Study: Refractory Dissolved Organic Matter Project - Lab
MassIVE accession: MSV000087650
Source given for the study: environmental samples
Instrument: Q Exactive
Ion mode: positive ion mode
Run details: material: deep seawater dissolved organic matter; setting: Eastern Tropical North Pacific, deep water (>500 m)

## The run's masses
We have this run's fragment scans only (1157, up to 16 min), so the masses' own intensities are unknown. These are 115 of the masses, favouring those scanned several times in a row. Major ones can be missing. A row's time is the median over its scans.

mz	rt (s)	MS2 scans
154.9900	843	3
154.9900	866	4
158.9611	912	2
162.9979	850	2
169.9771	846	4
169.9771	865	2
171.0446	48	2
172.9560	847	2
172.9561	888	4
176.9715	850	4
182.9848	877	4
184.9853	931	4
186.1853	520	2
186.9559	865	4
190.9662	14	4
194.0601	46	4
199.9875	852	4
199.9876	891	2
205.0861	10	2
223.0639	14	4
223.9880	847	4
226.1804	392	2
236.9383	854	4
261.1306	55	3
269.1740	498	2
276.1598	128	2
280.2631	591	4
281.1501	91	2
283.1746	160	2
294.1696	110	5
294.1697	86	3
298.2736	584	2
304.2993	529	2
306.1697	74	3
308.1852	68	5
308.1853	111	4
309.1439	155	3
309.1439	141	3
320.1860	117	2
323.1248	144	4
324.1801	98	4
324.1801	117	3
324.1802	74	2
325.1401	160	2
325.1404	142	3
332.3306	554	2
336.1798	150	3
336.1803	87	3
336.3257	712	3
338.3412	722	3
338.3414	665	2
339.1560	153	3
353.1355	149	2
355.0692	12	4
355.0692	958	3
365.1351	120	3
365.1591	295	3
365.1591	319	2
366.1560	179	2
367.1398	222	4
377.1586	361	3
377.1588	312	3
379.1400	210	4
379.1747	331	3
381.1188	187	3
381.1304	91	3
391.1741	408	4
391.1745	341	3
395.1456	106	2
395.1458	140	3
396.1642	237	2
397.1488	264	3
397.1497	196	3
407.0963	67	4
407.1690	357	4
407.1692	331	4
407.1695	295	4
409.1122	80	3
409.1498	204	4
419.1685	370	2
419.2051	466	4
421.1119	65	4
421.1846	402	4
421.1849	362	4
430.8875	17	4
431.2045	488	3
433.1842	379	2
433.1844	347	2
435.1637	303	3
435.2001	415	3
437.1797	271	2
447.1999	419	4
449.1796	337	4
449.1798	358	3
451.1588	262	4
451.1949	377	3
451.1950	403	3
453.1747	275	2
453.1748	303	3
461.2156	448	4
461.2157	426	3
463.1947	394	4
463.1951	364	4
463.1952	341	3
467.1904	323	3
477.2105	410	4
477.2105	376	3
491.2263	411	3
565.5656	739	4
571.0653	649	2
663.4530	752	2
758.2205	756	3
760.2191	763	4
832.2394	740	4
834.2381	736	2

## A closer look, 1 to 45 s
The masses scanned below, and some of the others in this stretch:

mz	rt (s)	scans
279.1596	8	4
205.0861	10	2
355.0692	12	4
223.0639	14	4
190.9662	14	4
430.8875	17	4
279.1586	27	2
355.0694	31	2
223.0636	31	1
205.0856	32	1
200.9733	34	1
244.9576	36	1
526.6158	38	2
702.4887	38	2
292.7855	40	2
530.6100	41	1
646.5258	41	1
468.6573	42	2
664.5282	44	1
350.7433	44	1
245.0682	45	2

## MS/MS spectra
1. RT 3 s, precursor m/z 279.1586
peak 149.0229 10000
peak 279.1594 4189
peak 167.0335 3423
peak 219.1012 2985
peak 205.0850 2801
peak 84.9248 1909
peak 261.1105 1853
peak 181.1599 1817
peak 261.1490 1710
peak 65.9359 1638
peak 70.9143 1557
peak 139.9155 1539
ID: C16H23O4+; most likely C16H22O4 as [M+H]+. No structure assigned. Likely class: Benzene and substituted derivatives.
Fragment ions:
149.0229 C8H5O3+
167.0335 C8H7O4+
205.0850 C12H13O3+
219.1012 C13H15O3+
279.1594 C16H23O4+ precursor

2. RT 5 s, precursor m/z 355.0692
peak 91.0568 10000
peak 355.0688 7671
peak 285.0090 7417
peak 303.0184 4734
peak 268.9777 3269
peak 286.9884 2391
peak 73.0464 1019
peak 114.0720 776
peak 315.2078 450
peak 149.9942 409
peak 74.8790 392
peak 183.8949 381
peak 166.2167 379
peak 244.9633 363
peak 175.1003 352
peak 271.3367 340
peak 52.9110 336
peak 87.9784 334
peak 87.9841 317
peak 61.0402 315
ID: Reads as siloxane background ion. A better scan would help confirm this.

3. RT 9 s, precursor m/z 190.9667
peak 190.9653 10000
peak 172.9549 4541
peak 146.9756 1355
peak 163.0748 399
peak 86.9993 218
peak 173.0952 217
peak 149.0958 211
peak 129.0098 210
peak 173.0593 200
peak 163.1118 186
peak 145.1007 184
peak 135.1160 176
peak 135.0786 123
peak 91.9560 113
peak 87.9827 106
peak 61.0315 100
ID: C7H5Cl2O2+; most likely C7H4Cl2O2 as [M+H]+. No structure assigned. Likely class: Benzene and substituted derivatives.
Fragment ions:
86.9993 C4H4Cl+
146.9756 C6H5Cl2+
172.9549 C7H3Cl2O+
190.9653 C7H5Cl2O2+ precursor
Candidates for C7H4Cl2O2 [M+H]+, with the chance of each:
2,4-Dichlorobenzoic acid, O=C(O)c1ccc(Cl)cc1Cl, p=0.22
2,6-dichlorobenzoic acid, O=C(O)c1c(Cl)cccc1Cl, p=0.10
2,5-dichlorobenzoic acid, O=C(O)c1cc(Cl)ccc1Cl, p=0.09
3,4-dichlorobenzoic acid, O=C(O)c1ccc(Cl)c(Cl)c1, p=0.05
2,3-dichlorobenzoic acid, O=C(O)c1cccc(Cl)c1Cl, p=0.05
other, p=0.49

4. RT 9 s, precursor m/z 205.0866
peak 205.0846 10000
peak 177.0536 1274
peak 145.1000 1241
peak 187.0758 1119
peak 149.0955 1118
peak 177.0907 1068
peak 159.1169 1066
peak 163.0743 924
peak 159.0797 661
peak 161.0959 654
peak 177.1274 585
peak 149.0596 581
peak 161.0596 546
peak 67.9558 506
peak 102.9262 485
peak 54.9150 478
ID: Composition C12H13O3+; not identified further.
Fragment ions:
149.0596 C9H9O2+
149.0955 C10H13O+
159.0797 C11H11O+
161.0596 C10H9O2+
161.0959 C11H13O+
163.0743 C10H11O2+
177.0536 C10H9O3+
177.0907 C11H13O2+
205.0846 C12H13O3+ precursor

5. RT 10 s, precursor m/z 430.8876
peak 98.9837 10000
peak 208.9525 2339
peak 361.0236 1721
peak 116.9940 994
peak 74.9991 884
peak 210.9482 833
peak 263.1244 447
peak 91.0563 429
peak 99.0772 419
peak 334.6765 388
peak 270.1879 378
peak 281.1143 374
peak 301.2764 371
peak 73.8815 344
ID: Reads as inorganic or metal-containing ion.

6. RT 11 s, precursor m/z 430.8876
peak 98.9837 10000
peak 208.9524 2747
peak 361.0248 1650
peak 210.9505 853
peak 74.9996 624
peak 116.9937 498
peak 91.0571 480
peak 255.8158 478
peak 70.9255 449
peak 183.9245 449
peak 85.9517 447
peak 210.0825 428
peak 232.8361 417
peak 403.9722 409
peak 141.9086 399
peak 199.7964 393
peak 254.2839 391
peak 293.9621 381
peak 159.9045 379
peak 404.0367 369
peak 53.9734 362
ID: Reads as inorganic or metal-containing ion.

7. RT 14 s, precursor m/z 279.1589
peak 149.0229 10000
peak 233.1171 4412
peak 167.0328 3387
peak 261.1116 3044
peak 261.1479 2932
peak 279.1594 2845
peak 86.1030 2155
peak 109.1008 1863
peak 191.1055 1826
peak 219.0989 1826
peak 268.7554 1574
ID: C16H23O4+; most likely C16H22O4 as [M+H]+. No structure assigned. Likely class: Benzene and substituted derivatives.
Fragment ions:
109.1008 C8H13+
149.0229 C8H5O3+
167.0328 C8H7O4+
191.1055 C12H15O2+
233.1171 C14H17O3+
261.1479 C16H21O3+
279.1594 C16H23O4+ precursor
Candidates for C16H22O4 [M+H]+, with the chance of each:
Dibutyl phthalate, CCCCOC(=O)c1ccccc1C(=O)OCCCC, p=0.10
MEHP, CCCCC(CC)COC(=O)c1ccccc1C(=O)O, p=0.04
Diisobutyl phthalate, CC(C)COC(=O)c1ccccc1C(=O)OCC(C)C, p=0.04
other, p=0.82

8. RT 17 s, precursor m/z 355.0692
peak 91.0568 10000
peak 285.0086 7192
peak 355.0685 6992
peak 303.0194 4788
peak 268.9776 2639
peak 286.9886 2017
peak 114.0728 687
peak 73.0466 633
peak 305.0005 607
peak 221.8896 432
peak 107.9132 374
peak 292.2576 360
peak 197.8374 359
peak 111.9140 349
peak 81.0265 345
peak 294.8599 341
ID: Reads as siloxane background ion. A better scan would help confirm this.

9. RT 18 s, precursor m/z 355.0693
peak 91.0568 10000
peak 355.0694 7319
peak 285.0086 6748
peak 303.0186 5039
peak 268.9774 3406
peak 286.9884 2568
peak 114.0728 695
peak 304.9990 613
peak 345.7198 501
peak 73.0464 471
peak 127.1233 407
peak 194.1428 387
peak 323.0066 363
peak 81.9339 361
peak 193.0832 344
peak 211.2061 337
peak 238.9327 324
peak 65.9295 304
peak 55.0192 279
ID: Reads as siloxane background ion. A better scan would help confirm this.

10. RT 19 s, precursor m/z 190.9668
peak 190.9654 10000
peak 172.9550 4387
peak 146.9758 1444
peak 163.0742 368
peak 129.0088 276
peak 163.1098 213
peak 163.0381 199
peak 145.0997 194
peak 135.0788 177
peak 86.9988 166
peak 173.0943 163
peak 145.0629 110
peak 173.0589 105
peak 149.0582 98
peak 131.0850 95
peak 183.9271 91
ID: C7H5Cl2O2+; most likely C7H4Cl2O2 as [M+H]+. No structure assigned.
Fragment ions:
146.9758 C6H5Cl2+
172.9550 C7H3Cl2O+
190.9654 C7H5Cl2O2+ precursor
Candidates for C7H4Cl2O2 [M+H]+, with the chance of each:
2,4-Dichlorobenzoic acid, O=C(O)c1ccc(Cl)cc1Cl, p=0.22
2,6-dichlorobenzoic acid, O=C(O)c1c(Cl)cccc1Cl, p=0.10
2,5-dichlorobenzoic acid, O=C(O)c1cc(Cl)ccc1Cl, p=0.09
3,4-dichlorobenzoic acid, O=C(O)c1ccc(Cl)c(Cl)c1, p=0.05
2,3-dichlorobenzoic acid, O=C(O)c1cccc(Cl)c1Cl, p=0.05
other, p=0.49

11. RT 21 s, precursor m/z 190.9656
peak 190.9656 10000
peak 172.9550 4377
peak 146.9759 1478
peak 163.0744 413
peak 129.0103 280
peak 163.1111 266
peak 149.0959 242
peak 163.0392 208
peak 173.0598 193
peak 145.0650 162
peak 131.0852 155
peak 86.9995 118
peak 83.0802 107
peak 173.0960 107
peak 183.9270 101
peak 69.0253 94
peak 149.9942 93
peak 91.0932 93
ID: C7H5Cl2O2+; most likely C7H4Cl2O2 as [M+H]+. No structure assigned. Likely class: Benzene and substituted derivatives.
Fragment ions:
146.9759 C6H5Cl2+
172.9550 C7H3Cl2O+
190.9656 C7H5Cl2O2+ precursor
Candidates for C7H4Cl2O2 [M+H]+, with the chance of each:
2,4-Dichlorobenzoic acid, O=C(O)c1ccc(Cl)cc1Cl, p=0.22
2,6-dichlorobenzoic acid, O=C(O)c1c(Cl)cccc1Cl, p=0.10
2,5-dichlorobenzoic acid, O=C(O)c1cc(Cl)ccc1Cl, p=0.09
3,4-dichlorobenzoic acid, O=C(O)c1ccc(Cl)c(Cl)c1, p=0.05
2,3-dichlorobenzoic acid, O=C(O)c1cccc(Cl)c1Cl, p=0.05
other, p=0.49

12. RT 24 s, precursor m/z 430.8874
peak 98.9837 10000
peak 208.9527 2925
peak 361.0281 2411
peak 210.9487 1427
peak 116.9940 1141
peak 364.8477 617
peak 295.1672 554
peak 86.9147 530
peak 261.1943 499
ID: Reads as inorganic or metal-containing ion.

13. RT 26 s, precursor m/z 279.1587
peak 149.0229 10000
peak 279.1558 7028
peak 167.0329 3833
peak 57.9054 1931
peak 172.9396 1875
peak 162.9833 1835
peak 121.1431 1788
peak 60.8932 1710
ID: C16H23O4+; most likely C16H22O4 as [M+H]+. No structure assigned. Likely class: Benzene and substituted derivatives.
Fragment ions:
149.0229 C8H5O3+
167.0329 C8H7O4+
279.1558 C16H23O4+ precursor

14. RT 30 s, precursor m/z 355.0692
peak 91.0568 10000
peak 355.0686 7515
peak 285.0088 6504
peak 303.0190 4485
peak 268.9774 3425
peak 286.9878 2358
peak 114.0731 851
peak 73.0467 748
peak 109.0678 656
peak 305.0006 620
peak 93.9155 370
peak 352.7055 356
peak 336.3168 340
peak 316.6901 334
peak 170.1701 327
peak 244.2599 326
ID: Reads as siloxane background ion. A better scan would help confirm this.

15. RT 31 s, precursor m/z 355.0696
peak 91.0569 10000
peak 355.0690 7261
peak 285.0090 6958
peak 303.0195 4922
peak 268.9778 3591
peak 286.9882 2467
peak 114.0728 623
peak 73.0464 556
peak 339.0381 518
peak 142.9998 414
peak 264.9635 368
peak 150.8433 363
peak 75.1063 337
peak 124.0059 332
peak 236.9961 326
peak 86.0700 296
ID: Reads as siloxane background ion. A better scan would help confirm this.

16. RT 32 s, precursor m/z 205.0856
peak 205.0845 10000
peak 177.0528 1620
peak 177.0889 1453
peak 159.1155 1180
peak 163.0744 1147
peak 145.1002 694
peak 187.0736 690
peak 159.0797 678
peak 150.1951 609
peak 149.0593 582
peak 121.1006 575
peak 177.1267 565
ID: Composition C12H13O3+; not identified further. A better scan would help confirm this.

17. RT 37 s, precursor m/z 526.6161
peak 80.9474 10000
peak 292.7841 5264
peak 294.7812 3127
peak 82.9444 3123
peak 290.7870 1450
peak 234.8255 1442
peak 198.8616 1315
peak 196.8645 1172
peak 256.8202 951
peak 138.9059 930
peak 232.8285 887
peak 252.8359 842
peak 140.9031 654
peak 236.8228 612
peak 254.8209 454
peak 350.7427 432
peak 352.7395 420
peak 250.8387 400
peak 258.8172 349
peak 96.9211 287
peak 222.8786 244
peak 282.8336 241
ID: Reads as inorganic or metal-containing ion.

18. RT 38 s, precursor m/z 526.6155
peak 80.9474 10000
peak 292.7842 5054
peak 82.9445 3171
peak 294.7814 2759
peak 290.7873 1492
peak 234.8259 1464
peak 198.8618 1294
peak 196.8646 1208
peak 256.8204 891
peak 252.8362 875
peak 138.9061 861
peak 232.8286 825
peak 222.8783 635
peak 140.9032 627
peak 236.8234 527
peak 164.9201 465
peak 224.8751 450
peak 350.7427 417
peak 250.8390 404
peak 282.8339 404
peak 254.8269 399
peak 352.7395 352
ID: Reads as inorganic or metal-containing ion.

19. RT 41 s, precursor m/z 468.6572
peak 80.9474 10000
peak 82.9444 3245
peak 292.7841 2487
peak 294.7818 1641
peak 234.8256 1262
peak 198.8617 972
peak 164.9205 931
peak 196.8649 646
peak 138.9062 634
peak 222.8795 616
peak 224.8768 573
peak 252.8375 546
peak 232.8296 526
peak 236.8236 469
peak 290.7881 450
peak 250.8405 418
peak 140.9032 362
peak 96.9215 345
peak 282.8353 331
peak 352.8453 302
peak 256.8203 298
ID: Reads as inorganic or metal-containing ion.

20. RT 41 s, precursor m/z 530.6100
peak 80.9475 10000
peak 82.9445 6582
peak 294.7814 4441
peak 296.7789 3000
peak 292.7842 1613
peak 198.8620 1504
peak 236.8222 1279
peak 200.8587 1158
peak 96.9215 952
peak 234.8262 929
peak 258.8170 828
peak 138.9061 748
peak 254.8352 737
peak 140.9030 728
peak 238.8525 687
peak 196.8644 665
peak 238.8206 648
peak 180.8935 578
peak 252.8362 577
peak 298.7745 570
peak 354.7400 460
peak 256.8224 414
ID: Reads as inorganic or metal-containing ion.

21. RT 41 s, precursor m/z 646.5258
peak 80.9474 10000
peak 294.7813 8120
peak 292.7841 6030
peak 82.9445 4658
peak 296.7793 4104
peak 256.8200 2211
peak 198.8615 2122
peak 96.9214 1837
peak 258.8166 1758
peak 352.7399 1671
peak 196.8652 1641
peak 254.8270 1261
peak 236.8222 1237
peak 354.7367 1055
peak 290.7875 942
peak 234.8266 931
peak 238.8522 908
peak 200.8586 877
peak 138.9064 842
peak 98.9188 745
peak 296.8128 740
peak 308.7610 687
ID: Reads as inorganic or metal-containing ion.

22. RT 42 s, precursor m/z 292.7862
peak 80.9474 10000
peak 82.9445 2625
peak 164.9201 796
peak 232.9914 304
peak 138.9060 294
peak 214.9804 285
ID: Reads as inorganic or metal-containing ion.

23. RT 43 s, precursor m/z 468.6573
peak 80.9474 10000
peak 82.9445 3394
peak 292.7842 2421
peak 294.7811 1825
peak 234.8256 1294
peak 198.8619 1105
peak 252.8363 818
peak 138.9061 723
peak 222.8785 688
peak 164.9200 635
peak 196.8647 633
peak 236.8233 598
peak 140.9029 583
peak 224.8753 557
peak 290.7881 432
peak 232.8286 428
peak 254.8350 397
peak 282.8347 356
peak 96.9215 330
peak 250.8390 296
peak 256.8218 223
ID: Reads as inorganic or metal-containing ion.

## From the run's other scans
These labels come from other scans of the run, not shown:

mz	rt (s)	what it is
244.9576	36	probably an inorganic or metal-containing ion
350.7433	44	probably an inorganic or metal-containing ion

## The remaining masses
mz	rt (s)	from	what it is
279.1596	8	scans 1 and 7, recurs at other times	probably C16H22O4 [M+H]+ (perhaps background, or a peak's tail)
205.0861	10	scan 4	C12H13O3+
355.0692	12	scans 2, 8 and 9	probably a siloxane background ion
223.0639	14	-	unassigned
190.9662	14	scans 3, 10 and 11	probably C7H4Cl2O2 [M+H]+
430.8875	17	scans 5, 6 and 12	probably an inorganic or metal-containing ion
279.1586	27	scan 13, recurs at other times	probably C16H22O4 [M+H]+ (perhaps background, or a peak's tail)
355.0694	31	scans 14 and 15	probably a siloxane background ion
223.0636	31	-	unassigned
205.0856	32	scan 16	probably C12H13O3+
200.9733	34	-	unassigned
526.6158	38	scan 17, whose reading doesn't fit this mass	unassigned
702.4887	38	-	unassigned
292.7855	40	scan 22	probably an inorganic or metal-containing ion
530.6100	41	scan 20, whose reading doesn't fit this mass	unassigned
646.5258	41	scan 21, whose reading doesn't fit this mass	unassigned
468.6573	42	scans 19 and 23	probably an inorganic or metal-containing ion
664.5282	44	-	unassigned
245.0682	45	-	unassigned